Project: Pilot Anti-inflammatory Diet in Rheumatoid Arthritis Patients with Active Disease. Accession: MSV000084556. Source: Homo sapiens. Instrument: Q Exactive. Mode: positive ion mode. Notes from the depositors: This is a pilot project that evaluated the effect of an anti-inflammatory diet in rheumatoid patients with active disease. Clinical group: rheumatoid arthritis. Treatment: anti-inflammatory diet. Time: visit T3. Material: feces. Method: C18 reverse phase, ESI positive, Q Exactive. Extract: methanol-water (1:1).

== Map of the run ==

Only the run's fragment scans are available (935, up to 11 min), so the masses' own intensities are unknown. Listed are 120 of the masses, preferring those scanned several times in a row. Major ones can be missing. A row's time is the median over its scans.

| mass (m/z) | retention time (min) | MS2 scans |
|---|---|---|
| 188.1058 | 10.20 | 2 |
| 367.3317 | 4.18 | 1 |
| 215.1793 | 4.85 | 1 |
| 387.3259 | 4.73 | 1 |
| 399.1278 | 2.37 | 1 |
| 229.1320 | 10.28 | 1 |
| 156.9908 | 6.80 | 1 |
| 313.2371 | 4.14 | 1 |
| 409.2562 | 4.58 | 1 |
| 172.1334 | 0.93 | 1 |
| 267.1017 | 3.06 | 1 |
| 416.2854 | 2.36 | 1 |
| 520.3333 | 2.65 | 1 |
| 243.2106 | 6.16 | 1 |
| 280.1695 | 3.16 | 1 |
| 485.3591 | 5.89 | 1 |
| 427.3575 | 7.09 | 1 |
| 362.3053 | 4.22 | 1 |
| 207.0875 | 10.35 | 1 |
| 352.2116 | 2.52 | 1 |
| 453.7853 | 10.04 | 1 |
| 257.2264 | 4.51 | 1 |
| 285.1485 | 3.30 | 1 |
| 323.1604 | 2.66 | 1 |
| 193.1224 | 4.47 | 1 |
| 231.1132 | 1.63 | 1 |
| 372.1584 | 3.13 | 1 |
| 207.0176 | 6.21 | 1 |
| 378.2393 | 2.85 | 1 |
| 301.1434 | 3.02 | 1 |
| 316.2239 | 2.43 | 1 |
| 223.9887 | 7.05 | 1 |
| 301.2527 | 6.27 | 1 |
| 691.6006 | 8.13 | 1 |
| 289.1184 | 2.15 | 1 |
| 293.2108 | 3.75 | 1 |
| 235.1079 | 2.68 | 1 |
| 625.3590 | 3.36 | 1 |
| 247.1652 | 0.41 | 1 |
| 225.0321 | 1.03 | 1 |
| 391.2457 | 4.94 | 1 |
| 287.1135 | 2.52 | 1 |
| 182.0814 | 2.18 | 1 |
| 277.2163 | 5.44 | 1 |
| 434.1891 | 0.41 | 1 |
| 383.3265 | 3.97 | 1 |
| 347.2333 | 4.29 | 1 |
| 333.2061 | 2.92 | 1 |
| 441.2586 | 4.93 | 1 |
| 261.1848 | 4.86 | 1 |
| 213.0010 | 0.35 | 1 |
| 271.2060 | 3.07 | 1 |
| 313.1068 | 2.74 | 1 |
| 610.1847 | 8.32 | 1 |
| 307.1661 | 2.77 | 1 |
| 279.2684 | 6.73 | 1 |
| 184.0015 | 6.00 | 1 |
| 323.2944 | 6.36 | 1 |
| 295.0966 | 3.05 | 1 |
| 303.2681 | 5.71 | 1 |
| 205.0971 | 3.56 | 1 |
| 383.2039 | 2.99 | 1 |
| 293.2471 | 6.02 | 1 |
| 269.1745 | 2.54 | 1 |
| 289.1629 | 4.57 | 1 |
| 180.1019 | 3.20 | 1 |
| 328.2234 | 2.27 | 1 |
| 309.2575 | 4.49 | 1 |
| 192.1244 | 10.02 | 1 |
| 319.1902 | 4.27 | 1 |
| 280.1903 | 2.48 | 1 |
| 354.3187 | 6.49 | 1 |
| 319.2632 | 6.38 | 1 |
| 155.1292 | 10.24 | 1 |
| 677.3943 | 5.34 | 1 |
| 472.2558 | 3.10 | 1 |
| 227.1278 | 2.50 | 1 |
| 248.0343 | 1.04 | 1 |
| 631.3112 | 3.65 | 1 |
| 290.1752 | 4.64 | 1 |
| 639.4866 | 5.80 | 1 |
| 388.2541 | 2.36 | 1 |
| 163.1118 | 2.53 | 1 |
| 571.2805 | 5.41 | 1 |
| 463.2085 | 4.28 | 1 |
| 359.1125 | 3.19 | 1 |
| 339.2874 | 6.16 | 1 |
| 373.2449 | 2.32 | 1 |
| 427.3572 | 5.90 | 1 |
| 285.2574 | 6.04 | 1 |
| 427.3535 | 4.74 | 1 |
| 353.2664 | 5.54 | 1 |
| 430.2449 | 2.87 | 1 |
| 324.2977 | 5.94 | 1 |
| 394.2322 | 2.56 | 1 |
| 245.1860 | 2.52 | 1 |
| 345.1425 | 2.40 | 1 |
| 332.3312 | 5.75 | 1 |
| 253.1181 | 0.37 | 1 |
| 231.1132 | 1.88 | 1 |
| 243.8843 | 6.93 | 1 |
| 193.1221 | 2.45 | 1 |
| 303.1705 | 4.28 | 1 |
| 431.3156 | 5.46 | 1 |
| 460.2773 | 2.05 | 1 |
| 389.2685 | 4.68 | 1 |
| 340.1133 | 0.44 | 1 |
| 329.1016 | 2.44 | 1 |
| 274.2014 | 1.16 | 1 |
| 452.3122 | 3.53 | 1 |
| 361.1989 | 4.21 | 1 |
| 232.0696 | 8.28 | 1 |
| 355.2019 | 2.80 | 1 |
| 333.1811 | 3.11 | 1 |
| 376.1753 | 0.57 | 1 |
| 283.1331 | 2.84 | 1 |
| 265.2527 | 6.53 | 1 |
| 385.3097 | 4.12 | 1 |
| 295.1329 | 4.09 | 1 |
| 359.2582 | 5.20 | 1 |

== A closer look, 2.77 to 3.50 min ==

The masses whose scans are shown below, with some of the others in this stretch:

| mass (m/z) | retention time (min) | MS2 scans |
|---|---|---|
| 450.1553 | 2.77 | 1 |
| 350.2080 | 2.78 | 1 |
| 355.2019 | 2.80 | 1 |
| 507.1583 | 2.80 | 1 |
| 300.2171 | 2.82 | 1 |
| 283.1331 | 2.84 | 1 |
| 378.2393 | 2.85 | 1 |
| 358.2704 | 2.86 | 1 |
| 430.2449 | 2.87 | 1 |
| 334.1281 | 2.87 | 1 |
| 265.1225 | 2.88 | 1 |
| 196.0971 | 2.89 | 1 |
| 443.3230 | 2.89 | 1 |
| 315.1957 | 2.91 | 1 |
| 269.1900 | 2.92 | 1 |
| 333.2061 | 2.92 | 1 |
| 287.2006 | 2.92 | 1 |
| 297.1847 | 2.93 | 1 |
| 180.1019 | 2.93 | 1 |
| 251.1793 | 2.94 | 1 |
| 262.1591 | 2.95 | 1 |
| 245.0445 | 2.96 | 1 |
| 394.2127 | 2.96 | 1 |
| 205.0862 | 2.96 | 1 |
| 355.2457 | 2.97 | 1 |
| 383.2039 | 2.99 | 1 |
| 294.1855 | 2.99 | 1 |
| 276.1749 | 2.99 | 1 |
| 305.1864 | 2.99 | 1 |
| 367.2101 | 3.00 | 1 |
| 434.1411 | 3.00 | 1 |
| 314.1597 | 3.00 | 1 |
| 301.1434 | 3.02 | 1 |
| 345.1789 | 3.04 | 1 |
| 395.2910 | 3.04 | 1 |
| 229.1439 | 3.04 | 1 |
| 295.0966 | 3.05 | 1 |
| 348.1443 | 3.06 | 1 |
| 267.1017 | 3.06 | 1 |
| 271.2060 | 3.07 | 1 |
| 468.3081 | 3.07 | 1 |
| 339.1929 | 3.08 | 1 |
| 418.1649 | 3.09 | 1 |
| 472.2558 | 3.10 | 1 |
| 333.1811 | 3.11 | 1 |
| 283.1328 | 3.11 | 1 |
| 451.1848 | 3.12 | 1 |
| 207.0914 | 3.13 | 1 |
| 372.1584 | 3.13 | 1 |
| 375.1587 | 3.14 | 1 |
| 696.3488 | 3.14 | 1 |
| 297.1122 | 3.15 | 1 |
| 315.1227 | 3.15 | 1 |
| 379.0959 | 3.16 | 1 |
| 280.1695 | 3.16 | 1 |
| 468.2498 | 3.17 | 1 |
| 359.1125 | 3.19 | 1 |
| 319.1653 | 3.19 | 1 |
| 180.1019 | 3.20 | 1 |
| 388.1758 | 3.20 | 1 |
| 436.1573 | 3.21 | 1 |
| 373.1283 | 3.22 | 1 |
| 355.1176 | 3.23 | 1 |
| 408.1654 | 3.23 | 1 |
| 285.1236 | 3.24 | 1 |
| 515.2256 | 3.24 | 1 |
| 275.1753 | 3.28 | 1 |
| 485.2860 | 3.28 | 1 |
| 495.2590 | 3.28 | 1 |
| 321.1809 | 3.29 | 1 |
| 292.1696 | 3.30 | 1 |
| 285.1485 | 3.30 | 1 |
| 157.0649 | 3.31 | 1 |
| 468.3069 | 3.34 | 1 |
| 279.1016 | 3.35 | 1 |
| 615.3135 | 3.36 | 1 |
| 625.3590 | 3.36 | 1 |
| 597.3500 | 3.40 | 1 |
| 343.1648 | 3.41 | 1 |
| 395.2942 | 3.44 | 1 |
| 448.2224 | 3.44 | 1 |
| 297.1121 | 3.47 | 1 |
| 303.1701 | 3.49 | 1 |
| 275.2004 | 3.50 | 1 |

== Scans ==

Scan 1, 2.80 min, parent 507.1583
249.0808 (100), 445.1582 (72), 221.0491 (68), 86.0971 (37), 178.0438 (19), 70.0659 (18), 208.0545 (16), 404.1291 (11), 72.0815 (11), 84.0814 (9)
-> Fragments with one fitting formula: 86.0971 C5H12N+, 84.0814 C5H10N+, 72.0815 C4H10N+, 70.0659 C4H8N+. Possible markers: 86.0971 (leucine or isoleucine immonium), 70.0659 (proline immonium). No formula scored well. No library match.

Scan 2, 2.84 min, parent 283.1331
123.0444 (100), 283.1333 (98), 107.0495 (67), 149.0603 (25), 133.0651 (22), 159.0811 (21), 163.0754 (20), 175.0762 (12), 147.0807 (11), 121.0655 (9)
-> Ion formula C18H19O3+; adduct and structure open. (p = 0.99).
Peak formulas, by exact mass: m/z 107.0495 C7H7O+; m/z 121.0655 C8H9O+; m/z 123.0444 C7H7O2+; m/z 133.0651 C9H9O+; m/z 147.0807 C10H11O+; m/z 149.0603 C9H9O2+; m/z 159.0811 C11H11O+; m/z 163.0754 C10H11O2+; m/z 175.0762 C11H11O2+; m/z 283.1333 C18H19O3+ precursor

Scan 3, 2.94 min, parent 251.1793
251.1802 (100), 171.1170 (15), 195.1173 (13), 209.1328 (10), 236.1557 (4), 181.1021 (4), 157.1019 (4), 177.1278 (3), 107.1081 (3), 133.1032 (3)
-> Ion formula probably C19H23+. (p = 0.88).
Peak formulas, by exact mass: m/z 157.1019 C12H13+; m/z 171.1170 C13H15+; m/z 181.1021 C14H13+; m/z 195.1173 C15H15+; m/z 209.1328 C16H17+; m/z 236.1557 C18H20+•; m/z 251.1802 C19H23+ precursor

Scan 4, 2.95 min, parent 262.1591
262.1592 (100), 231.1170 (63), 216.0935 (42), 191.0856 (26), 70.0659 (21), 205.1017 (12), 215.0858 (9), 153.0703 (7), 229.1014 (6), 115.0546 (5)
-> [M+H]+ of C19H19N; a weak lead is Norcyclobenzaprine, CNCCC=C1c2ccccc2C=Cc2ccccc21 or something close to it. (p = 0.67).
Peak formulas, by exact mass: m/z 70.0659 C4H8N+; m/z 115.0546 C9H7+; m/z 153.0703 C12H9+; m/z 191.0856 C15H11+; m/z 205.1017 C16H13+; m/z 216.0935 C17H12+•; m/z 231.1170 C18H15+; m/z 262.1592 C19H20N+ precursor
Chance of each structure for C19H19N [M+H]+: Norcyclobenzaprine, CNCCC=C1c2ccccc2C=Cc2ccccc21, p=0.39; CNCCC=C1C=c2ccccc2=Cc2ccccc21, p=0.10; CNCC=CC12CC(c3ccccc31)c1ccccc12, p=0.06; something else, p=0.45

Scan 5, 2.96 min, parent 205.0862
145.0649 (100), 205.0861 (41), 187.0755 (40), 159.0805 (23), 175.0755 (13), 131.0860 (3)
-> Ion formula C12H13O3+; adduct and structure open. (p = 1.00).
Peak formulas, by exact mass: m/z 145.0649 C10H9O+; m/z 159.0805 C11H11O+; m/z 175.0755 C11H11O2+; m/z 187.0755 C12H11O2+; m/z 205.0861 C12H13O3+ precursor
Chance of each structure for C12H12O3 [M+H]+: 3-(3-oxo-1,2-dihydroinden-5-yl)propanoic acid, O=C(O)CCc1ccc2c(c1)C(=O)CC2, p=0.04; 2-(6-methyl-3-oxo-1,2-dihydroinden-1-yl)acetic acid, Cc1ccc2c(c1)C(CC(=O)O)CC2=O, p=0.04; 2-(5-methyl-3-oxo-1,2-dihydroinden-1-yl)acetic acid, Cc1ccc2c(c1)C(=O)CC2CC(=O)O, p=0.03; something else, p=0.89

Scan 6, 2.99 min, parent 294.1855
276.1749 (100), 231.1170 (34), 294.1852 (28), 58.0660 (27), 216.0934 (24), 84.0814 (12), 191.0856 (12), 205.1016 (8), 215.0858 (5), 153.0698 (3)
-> Likely E-10-Hydroxyamitriptyline, CN(C)CCC=C1c2ccccc2CC(O)c2ccccc21 (C20H23NO, [M+H]+). (p = 0.72).
Peak formulas, by exact mass: m/z 58.0660 C3H8N+ dimethyliminium; m/z 84.0814 C5H10N+; m/z 191.0856 C15H11+; m/z 205.1016 C16H13+; m/z 216.0934 C17H12+•; m/z 231.1170 C18H15+; m/z 276.1749 C20H22N+; m/z 294.1852 C20H24NO+ precursor
Chance of each structure for C20H23NO [M+H]+: E-10-Hydroxyamitriptyline, CN(C)CCC=C1c2ccccc2CC(O)c2ccccc21, p=0.72; CN(C)CCCC1(O)c2ccccc2C=Cc2ccccc21, p=0.05; something else, p=0.23

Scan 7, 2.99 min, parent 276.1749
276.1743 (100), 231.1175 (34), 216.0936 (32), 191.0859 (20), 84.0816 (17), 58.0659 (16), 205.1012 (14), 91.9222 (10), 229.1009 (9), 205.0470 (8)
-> Comes out with scan 6, and together they fit one molecule, C20H23NO, as [M+H]+ there and [M+H-H2O]+ here. From this scan alone: [M+H]+ of C20H21N; probably cyclobenzaprine, CN(C)CCC=C1c2ccccc2C=Cc2ccccc21 or a near isomer. (p = 0.75).
Peak formulas, by exact mass: m/z 58.0659 C3H8N+; m/z 84.0816 C5H10N+; m/z 191.0859 C15H11+; m/z 205.1012 C16H13+; m/z 216.0936 C17H12+•; m/z 231.1175 C18H15+; m/z 276.1743 C20H22N+ precursor
Chance of each structure for C20H21N [M+H]+: cyclobenzaprine, CN(C)CCC=C1c2ccccc2C=Cc2ccccc21, p=0.36; something else, p=0.64

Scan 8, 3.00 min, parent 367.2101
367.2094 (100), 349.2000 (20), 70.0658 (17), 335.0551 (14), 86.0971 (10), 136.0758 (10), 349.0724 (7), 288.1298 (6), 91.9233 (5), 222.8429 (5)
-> Mass differences fit H2O to 349.2000. Fragments with one fitting formula: 136.0758 C8H10NO+, 86.0971 C5H12N+, 70.0658 C4H8N+. Possible markers: 136.0758 (tyrosine immonium), 86.0971 (leucine or isoleucine immonium), 70.0658 (proline immonium). No formula scored well. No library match.

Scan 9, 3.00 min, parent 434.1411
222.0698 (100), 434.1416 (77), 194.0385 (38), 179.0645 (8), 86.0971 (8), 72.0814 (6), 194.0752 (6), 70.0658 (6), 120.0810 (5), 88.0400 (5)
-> Fragments with one fitting formula: 120.0810 C8H10N+, 88.0400 C3H6NO2+, 86.0971 C5H12N+, 72.0814 C4H10N+, 70.0658 C4H8N+. Formula candidates: C17H28N3O6S2+ 0.14. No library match.

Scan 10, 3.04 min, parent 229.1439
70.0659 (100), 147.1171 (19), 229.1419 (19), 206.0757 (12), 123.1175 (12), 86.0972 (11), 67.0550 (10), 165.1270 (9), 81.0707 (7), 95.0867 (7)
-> Fragments with one fitting formula: 123.1175 C9H15+, 86.0972 C5H12N+, 70.0659 C4H8N+, 67.0550 C5H7+. Possible markers: 70.0659 (proline immonium). No formula scored well. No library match.

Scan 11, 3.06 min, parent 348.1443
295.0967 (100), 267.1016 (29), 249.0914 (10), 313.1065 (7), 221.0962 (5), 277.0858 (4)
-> Ion formula C18H22NO6+; adduct and structure open. (p = 0.99).
Peak formulas, by exact mass: m/z 221.0962 C16H13O+; m/z 249.0914 C17H13O2+; m/z 267.1016 C17H15O3+; m/z 295.0967 C18H15O4+

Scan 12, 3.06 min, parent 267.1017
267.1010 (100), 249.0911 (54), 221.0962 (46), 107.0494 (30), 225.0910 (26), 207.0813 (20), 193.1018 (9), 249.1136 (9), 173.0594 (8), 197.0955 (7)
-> Ion formula C17H15O3+; adduct and structure open. (p = 1.00).
Peak formulas, by exact mass: m/z 107.0494 C7H7O+; m/z 173.0594 C11H9O2+; m/z 193.1018 C15H13+; m/z 207.0813 C15H11O+; m/z 221.0962 C16H13O+; m/z 225.0910 C15H13O2+; m/z 249.0911 C17H13O2+; m/z 267.1010 C17H15O3+ precursor

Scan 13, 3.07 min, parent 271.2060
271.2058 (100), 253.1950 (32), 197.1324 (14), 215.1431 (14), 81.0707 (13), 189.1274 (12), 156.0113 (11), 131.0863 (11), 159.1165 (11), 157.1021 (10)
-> Ion formula C19H27O+; adduct and structure open. (p = 1.00).
Peak formulas, by exact mass: m/z 81.0707 C6H9+; m/z 131.0863 C10H11+; m/z 157.1021 C12H13+; m/z 159.1165 C12H15+; m/z 189.1274 C13H17O+; m/z 197.1324 C15H17+; m/z 215.1431 C15H19O+; m/z 253.1950 C19H25+; m/z 271.2058 C19H27O+ precursor

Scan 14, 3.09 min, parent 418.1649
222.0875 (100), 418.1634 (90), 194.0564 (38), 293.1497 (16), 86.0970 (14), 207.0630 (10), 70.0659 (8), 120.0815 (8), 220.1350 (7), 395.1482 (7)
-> Fragments with one fitting formula: 120.0815 C8H10N+, 86.0970 C5H12N+, 70.0659 C4H8N+. No formula scored well. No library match.

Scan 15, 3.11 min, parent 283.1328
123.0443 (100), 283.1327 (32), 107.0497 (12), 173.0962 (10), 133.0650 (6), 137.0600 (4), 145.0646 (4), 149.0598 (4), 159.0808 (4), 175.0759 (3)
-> Ion formula C18H19O3+; adduct and structure open. (p = 0.99).
Peak formulas, by exact mass: m/z 107.0497 C7H7O+; m/z 123.0443 C7H7O2+; m/z 133.0650 C9H9O+; m/z 137.0600 C8H9O2+; m/z 145.0646 C10H9O+; m/z 173.0962 C12H13O+; m/z 283.1327 C18H19O3+ precursor

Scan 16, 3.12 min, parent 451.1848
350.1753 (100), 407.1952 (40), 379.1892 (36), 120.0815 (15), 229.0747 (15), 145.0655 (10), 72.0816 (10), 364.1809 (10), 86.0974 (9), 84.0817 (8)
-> Mass differences fit CO2 to 407.1952. Fragments with one fitting formula: 120.0815 C8H10N+. Possible markers: 120.0815 (phenylalanine immonium). No formula scored well. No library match.

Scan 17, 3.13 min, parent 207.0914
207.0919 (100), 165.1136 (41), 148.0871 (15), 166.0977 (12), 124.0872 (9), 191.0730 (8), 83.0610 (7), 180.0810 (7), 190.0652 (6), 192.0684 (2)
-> Ion formula probably C14H11N2+. The call may need more than this one scan.

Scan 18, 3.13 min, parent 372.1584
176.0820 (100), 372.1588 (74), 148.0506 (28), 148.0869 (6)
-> Best structure, with high confidence: Trazodone, O=c1n(CCCN2CCN(c3cccc(Cl)c3)CC2)nc2ccccn12 (C19H22ClN5O, [M+H]+). (p = 1.00). Likely class: Diazinanes.
Peak formulas, by exact mass: m/z 148.0506 C7H6N3O+ from *Cn1nc2ccccn2c1=O; m/z 148.0869 C8H10N3+; m/z 176.0820 C9H10N3O+ from *CCCn1nc2ccccn2c1=O; m/z 372.1588 C19H23ClN5O+ precursor
Chance of each structure for C19H22ClN5O [M+H]+: Trazodone, O=c1n(CCCN2CCN(c3cccc(Cl)c3)CC2)nc2ccccn12, p=1.00; something else, p=0.00

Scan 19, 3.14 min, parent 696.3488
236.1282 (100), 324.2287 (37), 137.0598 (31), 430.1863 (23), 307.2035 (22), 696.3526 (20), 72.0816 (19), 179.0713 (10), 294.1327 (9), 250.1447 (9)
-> Formula candidates: C37H50N3O10+ 0.14. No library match.

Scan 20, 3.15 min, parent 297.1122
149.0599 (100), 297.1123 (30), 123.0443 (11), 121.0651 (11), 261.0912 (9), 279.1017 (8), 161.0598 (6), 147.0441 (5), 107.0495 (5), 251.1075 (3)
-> Ion formula C18H17O4+; adduct and structure open. (p = 1.00).
Peak formulas, by exact mass: m/z 107.0495 C7H7O+; m/z 121.0651 C8H9O+; m/z 123.0443 C7H7O2+; m/z 147.0441 C9H7O2+; m/z 149.0599 C9H9O2+; m/z 161.0598 C10H9O2+; m/z 261.0912 C18H13O2+; m/z 279.1017 C18H15O3+; m/z 297.1123 C18H17O4+ precursor

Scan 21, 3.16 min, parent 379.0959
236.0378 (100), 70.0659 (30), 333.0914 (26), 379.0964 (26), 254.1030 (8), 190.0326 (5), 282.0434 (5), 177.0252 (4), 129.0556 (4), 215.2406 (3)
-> C17H19N2O6S+; most likely C17H18N2O6S as [M+H]+. No structure assigned. (p = 0.95).
Peak formulas, by exact mass: m/z 70.0659 C4H8N+; m/z 129.0556 C6H9O3+; m/z 190.0326 C10H8NOS+; m/z 236.0378 C11H10NO3S+; m/z 254.1030 C12H16NO5+; m/z 282.0434 C12H12NO5S+; m/z 333.0914 C16H17N2O4S+; m/z 379.0964 C17H19N2O6S+ precursor

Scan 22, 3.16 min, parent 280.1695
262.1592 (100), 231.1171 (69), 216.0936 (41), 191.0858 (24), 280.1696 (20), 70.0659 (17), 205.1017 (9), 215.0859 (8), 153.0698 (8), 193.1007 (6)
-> Putatively E-10-Hydroxynortriptyline (C19H21NO, [M+H]+): C(CC=C1c2ccccc2CC(O)c2ccccc21)NC.
Peak formulas, by exact mass: m/z 70.0659 C4H8N+; m/z 153.0698 C12H9+; m/z 191.0858 C15H11+; m/z 205.1017 C16H13+; m/z 216.0936 C17H12+•; m/z 231.1171 C18H15+; m/z 262.1592 C19H20N+; m/z 280.1696 C19H22NO+ precursor

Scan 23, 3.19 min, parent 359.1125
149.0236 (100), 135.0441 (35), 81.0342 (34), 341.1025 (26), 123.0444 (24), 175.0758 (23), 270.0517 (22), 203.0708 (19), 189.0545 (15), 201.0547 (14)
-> Ion formula C19H19O7+; adduct and structure open. (p = 0.99).
Peak formulas, by exact mass: m/z 81.0342 C5H5O+; m/z 123.0444 C7H7O2+; m/z 135.0441 C8H7O2+; m/z 149.0236 C8H5O3+; m/z 175.0758 C11H11O2+; m/z 189.0545 C11H9O3+; m/z 201.0547 C12H9O3+; m/z 203.0708 C12H11O3+; m/z 341.1025 C19H17O6+

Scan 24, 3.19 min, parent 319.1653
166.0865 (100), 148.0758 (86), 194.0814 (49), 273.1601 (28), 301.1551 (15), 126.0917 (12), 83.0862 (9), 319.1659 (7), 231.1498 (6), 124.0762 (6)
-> C17H23N2O4+; most likely C17H22N2O4 as [M+H]+. No structure assigned. (p = 0.94).
Peak formulas, by exact mass: m/z 83.0862 C6H11+; m/z 124.0762 C7H10NO+; m/z 126.0917 C7H12NO+; m/z 148.0758 C9H10NO+; m/z 166.0865 C9H12NO2+; m/z 194.0814 C10H12NO3+; m/z 231.1498 C14H19N2O+; m/z 273.1601 C16H21N2O2+; m/z 301.1551 C17H21N2O3+; m/z 319.1659 C17H23N2O4+ precursor

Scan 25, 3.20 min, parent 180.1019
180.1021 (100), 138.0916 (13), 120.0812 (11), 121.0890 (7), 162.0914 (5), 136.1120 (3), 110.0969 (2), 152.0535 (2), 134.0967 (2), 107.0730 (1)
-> Ion formula C10H14NO2+; adduct and structure open. (p = 0.99).
Peak formulas, by exact mass: m/z 110.0969 C7H12N+; m/z 120.0812 C8H10N+; m/z 121.0890 C8H11N+•; m/z 134.0967 C9H12N+; m/z 136.1120 C9H14N+; m/z 138.0916 C8H12NO+; m/z 162.0914 C10H12NO+; m/z 180.1021 C10H14NO2+ precursor

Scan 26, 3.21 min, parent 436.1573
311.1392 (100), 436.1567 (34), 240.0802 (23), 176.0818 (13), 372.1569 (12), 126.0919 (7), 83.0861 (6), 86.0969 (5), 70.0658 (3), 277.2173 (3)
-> Fragments with one fitting formula: 126.0919 C7H12NO+, 86.0969 C5H12N+, 83.0861 C6H11+. No formula scored well. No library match.

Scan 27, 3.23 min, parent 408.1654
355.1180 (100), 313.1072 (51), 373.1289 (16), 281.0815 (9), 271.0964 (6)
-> C20H26NO8+; most likely C20H22O8 as [M+NH4]+. No structure assigned. (p = 0.98).
Peak formulas, by exact mass: m/z 271.0964 C16H15O4+; m/z 281.0815 C17H13O4+; m/z 313.1072 C18H17O5+; m/z 355.1180 C20H19O6+; m/z 373.1289 C20H21O7+
Chance of each structure for C20H22O8 [M+NH4]+: COc1cc(CCC(=O)O)cc(-c2cc(CCC(=O)O)cc(OC)c2O)c1O, p=0.19; something else, p=0.81

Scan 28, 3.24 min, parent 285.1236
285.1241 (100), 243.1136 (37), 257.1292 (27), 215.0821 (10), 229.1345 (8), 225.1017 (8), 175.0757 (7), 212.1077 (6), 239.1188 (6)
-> Ion formula C16H17N2O3+; adduct and structure open. (p = 0.99).
Peak formulas, by exact mass: m/z 175.0757 C11H11O2+; m/z 212.1077 C14H14NO+; m/z 215.0821 C12H11N2O2+; m/z 229.1345 C14H17N2O+; m/z 239.1188 C15H15N2O+; m/z 243.1136 C14H15N2O2+; m/z 257.1292 C15H17N2O2+; m/z 285.1241 C16H17N2O3+ precursor

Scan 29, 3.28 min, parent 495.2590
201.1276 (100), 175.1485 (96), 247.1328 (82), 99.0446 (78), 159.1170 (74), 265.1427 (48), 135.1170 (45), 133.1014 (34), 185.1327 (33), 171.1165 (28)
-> Ion formula C26H39O9+; adduct and structure open. (p = 0.92).
Peak formulas, by exact mass: m/z 99.0446 C5H7O2+; m/z 133.1014 C10H13+; m/z 135.1170 C10H15+; m/z 159.1170 C12H15+; m/z 171.1165 C13H15+; m/z 175.1485 C13H19+; m/z 185.1327 C14H17+; m/z 201.1276 C14H17O+; m/z 247.1328 C15H19O3+
Chance of each structure for C26H38O9 [M+H]+: fumigatonoid A, COC(=O)C1C(=O)C(C)(O)C23OOCC45CCC(=O)OC(C)(C)C4CCC(C)C5(CC2(C)C1C)O3, p=0.10; C=CC1(C)CC(=O)C2(O)C(C)(O1)C(OC(C)=O)C(OC(C)=O)C1C(C)(C)CCC(OC(C)=O)C12C, p=0.08; something else, p=0.82

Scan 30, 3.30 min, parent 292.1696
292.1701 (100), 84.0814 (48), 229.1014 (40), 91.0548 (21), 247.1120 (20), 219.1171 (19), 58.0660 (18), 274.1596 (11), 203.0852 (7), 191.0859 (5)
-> C20H22NO+; most likely C20H21NO as [M+H]+. No structure assigned. (p = 0.92).
Peak formulas, by exact mass: m/z 58.0660 C3H8N+; m/z 84.0814 C5H10N+; m/z 91.0548 C7H7+; m/z 191.0859 C15H11+; m/z 203.0852 C16H11+; m/z 219.1171 C17H15+; m/z 229.1014 C18H13+; m/z 247.1120 C18H15O+; m/z 274.1596 C20H20N+; m/z 292.1701 C20H22NO+ precursor
Chance of each structure for C20H21NO [M+H]+: CN(C)CCC=C1c2ccccc2C2OC2c2ccccc21, p=0.24; CN(C)CCC=C1c2ccccc2CC(=O)c2ccccc21 (in silico), p=0.14; something else, p=0.62

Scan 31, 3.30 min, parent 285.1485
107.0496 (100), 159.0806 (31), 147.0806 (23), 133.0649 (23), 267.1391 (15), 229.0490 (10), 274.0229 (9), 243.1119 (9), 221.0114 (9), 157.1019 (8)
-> Ion formula C18H21O3+; adduct and structure open. (p = 1.00).
Peak formulas, by exact mass: m/z 107.0496 C7H7O+; m/z 133.0649 C9H9O+; m/z 147.0806 C10H11O+; m/z 157.1019 C12H13+; m/z 159.0806 C11H11O+; m/z 267.1391 C18H19O2+

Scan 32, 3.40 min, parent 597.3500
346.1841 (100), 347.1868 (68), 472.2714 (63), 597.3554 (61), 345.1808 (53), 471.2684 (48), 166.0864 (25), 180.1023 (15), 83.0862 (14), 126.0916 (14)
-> Fragments with one fitting formula: 126.0916 C7H12NO+, 83.0862 C6H11+. No formula scored well. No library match.

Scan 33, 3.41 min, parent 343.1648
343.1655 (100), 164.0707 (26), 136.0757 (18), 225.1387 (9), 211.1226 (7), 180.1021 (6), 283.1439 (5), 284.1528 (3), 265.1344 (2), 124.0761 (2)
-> The ion is best explained as C19H23N2O4+.
Peak formulas, by exact mass: m/z 124.0761 C7H10NO+; m/z 136.0757 C8H10NO+; m/z 164.0707 C9H10NO2+; m/z 180.1021 C10H14NO2+; m/z 211.1226 C14H15N2+; m/z 225.1387 C15H17N2+; m/z 265.1344 C17H17N2O+; m/z 283.1439 C17H19N2O2+; m/z 284.1528 C17H20N2O2+•; m/z 343.1655 C19H23N2O4+ precursor

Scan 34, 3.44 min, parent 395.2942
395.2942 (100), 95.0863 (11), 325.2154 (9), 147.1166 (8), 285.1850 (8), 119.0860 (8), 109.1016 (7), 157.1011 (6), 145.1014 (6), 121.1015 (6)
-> Ion formula probably C27H39O2+. (p = 0.69).
Peak formulas, by exact mass: m/z 95.0863 C7H11+; m/z 109.1016 C8H13+; m/z 119.0860 C9H11+; m/z 121.1015 C9H13+; m/z 145.1014 C11H13+; m/z 147.1166 C11H15+; m/z 157.1011 C12H13+; m/z 285.1850 C19H25O2+; m/z 395.2942 C27H39O2+ precursor

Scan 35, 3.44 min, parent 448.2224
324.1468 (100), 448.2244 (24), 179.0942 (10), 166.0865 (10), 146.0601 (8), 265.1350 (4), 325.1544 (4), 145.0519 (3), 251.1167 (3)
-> Formula candidates: C26H30N3O4+ 0.18. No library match.

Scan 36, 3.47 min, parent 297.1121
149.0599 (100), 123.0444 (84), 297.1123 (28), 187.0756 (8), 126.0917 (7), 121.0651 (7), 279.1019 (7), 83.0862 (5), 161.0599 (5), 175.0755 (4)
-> Ion formula C18H17O4+; adduct and structure open. (p = 1.00).
Peak formulas, by exact mass: m/z 83.0862 C6H11+; m/z 121.0651 C8H9O+; m/z 123.0444 C7H7O2+; m/z 149.0599 C9H9O2+; m/z 161.0599 C10H9O2+; m/z 187.0756 C12H11O2+; m/z 279.1019 C18H15O3+; m/z 297.1123 C18H17O4+ precursor

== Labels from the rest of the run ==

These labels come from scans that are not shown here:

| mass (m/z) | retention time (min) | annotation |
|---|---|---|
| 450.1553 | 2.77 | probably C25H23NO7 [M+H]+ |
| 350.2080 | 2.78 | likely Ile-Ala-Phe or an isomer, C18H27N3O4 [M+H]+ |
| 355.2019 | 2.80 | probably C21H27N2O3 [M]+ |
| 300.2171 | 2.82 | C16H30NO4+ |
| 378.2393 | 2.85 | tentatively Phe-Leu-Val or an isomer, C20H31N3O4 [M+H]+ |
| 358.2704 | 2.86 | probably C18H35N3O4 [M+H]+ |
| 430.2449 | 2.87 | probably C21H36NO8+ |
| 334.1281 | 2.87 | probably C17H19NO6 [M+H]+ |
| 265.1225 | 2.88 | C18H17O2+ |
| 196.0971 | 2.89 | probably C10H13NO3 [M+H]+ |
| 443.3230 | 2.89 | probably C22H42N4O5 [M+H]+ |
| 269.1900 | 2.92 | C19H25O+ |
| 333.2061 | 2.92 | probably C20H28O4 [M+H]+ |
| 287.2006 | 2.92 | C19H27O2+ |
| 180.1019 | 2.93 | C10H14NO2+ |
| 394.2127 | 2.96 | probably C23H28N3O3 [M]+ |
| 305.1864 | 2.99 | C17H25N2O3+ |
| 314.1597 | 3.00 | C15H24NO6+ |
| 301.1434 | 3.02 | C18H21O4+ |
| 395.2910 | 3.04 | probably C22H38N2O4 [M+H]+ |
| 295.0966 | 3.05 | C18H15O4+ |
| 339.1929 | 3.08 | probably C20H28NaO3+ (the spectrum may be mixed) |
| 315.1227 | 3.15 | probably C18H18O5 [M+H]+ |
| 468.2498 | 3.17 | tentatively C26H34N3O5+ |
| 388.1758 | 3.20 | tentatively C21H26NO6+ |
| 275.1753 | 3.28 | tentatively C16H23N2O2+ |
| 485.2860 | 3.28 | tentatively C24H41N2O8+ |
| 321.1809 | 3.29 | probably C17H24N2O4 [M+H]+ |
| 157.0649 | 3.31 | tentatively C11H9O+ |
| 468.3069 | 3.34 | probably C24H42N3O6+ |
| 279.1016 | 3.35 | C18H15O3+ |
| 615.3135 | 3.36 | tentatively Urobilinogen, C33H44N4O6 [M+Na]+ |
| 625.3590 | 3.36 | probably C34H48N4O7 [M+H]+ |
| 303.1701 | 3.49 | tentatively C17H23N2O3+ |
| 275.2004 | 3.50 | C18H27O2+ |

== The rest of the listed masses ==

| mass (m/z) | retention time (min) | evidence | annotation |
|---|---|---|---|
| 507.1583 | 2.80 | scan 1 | unassigned |
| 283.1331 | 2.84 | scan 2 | C18H19O3+ |
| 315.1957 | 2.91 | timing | probably [M+H-H2O]+ of the molecule that gives 333.2061 (C20H28O4) |
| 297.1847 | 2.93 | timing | probably [M+H-2H2O]+ of the molecule that gives 333.2061 (C20H28O4) |
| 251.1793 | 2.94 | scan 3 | tentatively C19H23+ |
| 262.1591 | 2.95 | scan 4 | tentatively Norcyclobenzaprine or an isomer, C19H19N [M+H]+ |
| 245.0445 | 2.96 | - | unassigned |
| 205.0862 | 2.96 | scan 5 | C12H13O3+ |
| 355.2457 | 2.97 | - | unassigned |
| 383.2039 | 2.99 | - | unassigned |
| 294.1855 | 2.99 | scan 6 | likely E-10-Hydroxyamitriptyline, C20H23NO [M+H]+ |
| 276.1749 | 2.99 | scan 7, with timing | likely cyclobenzaprine or an isomer, C20H21N [M+H]+, though it may just be [M+H-H2O]+ of the molecule that gives 294.1855 (likely E-10-Hydroxyamitriptyline) |
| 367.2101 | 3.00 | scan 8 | unassigned |
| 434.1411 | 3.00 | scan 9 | unassigned |
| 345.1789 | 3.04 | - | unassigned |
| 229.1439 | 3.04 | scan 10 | unassigned |
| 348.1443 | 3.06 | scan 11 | C18H22NO6+ |
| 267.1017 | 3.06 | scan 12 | C17H15O3+ |
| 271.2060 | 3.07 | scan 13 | C19H27O+ |
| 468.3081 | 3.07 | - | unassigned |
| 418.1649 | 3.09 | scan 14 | unassigned |
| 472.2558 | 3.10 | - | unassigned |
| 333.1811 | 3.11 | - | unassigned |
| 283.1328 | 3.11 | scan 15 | C18H19O3+ |
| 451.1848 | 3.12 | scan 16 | unassigned |
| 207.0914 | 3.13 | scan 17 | tentatively C14H11N2+ |
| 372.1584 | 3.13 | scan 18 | Trazodone, C19H22ClN5O [M+H]+ |
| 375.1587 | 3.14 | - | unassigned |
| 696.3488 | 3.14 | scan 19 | unassigned |
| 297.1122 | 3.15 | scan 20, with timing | probably [M+H-H2O]+ of the molecule that gives 315.1227 (C18H18O5) |
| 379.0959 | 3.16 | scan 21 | probably C17H18N2O6S [M+H]+ |
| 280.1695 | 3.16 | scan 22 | putatively E-10-Hydroxynortriptyline, C19H21NO [M+H]+ |
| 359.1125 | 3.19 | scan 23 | C19H19O7+ |
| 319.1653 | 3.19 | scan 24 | probably C17H22N2O4 [M+H]+ |
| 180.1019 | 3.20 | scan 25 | C10H14NO2+ |
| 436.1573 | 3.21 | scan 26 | unassigned |
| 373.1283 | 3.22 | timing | probably [M+H-H2O]+ of the molecule that gives 408.1654 (C20H22O8) |
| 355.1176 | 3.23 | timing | probably [M+H-2H2O]+ of the molecule that gives 408.1654 (C20H22O8) |
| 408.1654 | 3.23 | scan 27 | probably C20H22O8 [M+NH4]+ |
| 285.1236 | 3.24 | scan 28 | C16H17N2O3+ |
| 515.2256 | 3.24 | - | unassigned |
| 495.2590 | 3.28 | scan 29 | C26H39O9+ |
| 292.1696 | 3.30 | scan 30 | probably C20H21NO [M+H]+ |
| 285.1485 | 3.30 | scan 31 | C18H21O3+ |
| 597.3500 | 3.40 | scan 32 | unassigned |
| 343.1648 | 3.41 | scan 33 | C19H23N2O4+ |
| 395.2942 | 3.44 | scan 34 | tentatively C27H39O2+ |
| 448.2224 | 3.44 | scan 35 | unassigned |
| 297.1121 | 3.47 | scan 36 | C18H17O4+ |

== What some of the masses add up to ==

- At 2.92 min, 3 masses probably come from one molecule, C20H28O4: 333.2061 [M+H]+, 315.1957 [M+H-H2O]+ and 297.1847 [M+H-2H2O]+.
- At 3.15 min, 2 masses probably come from one molecule, C18H18O5: 315.1227 [M+H]+ and 297.1122 [M+H-H2O]+.
- At 3.23 min, 3 masses probably come from one molecule, C20H22O8: 408.1654 [M+NH4]+, 373.1283 [M+H-H2O]+ and 355.1176 [M+H-2H2O]+.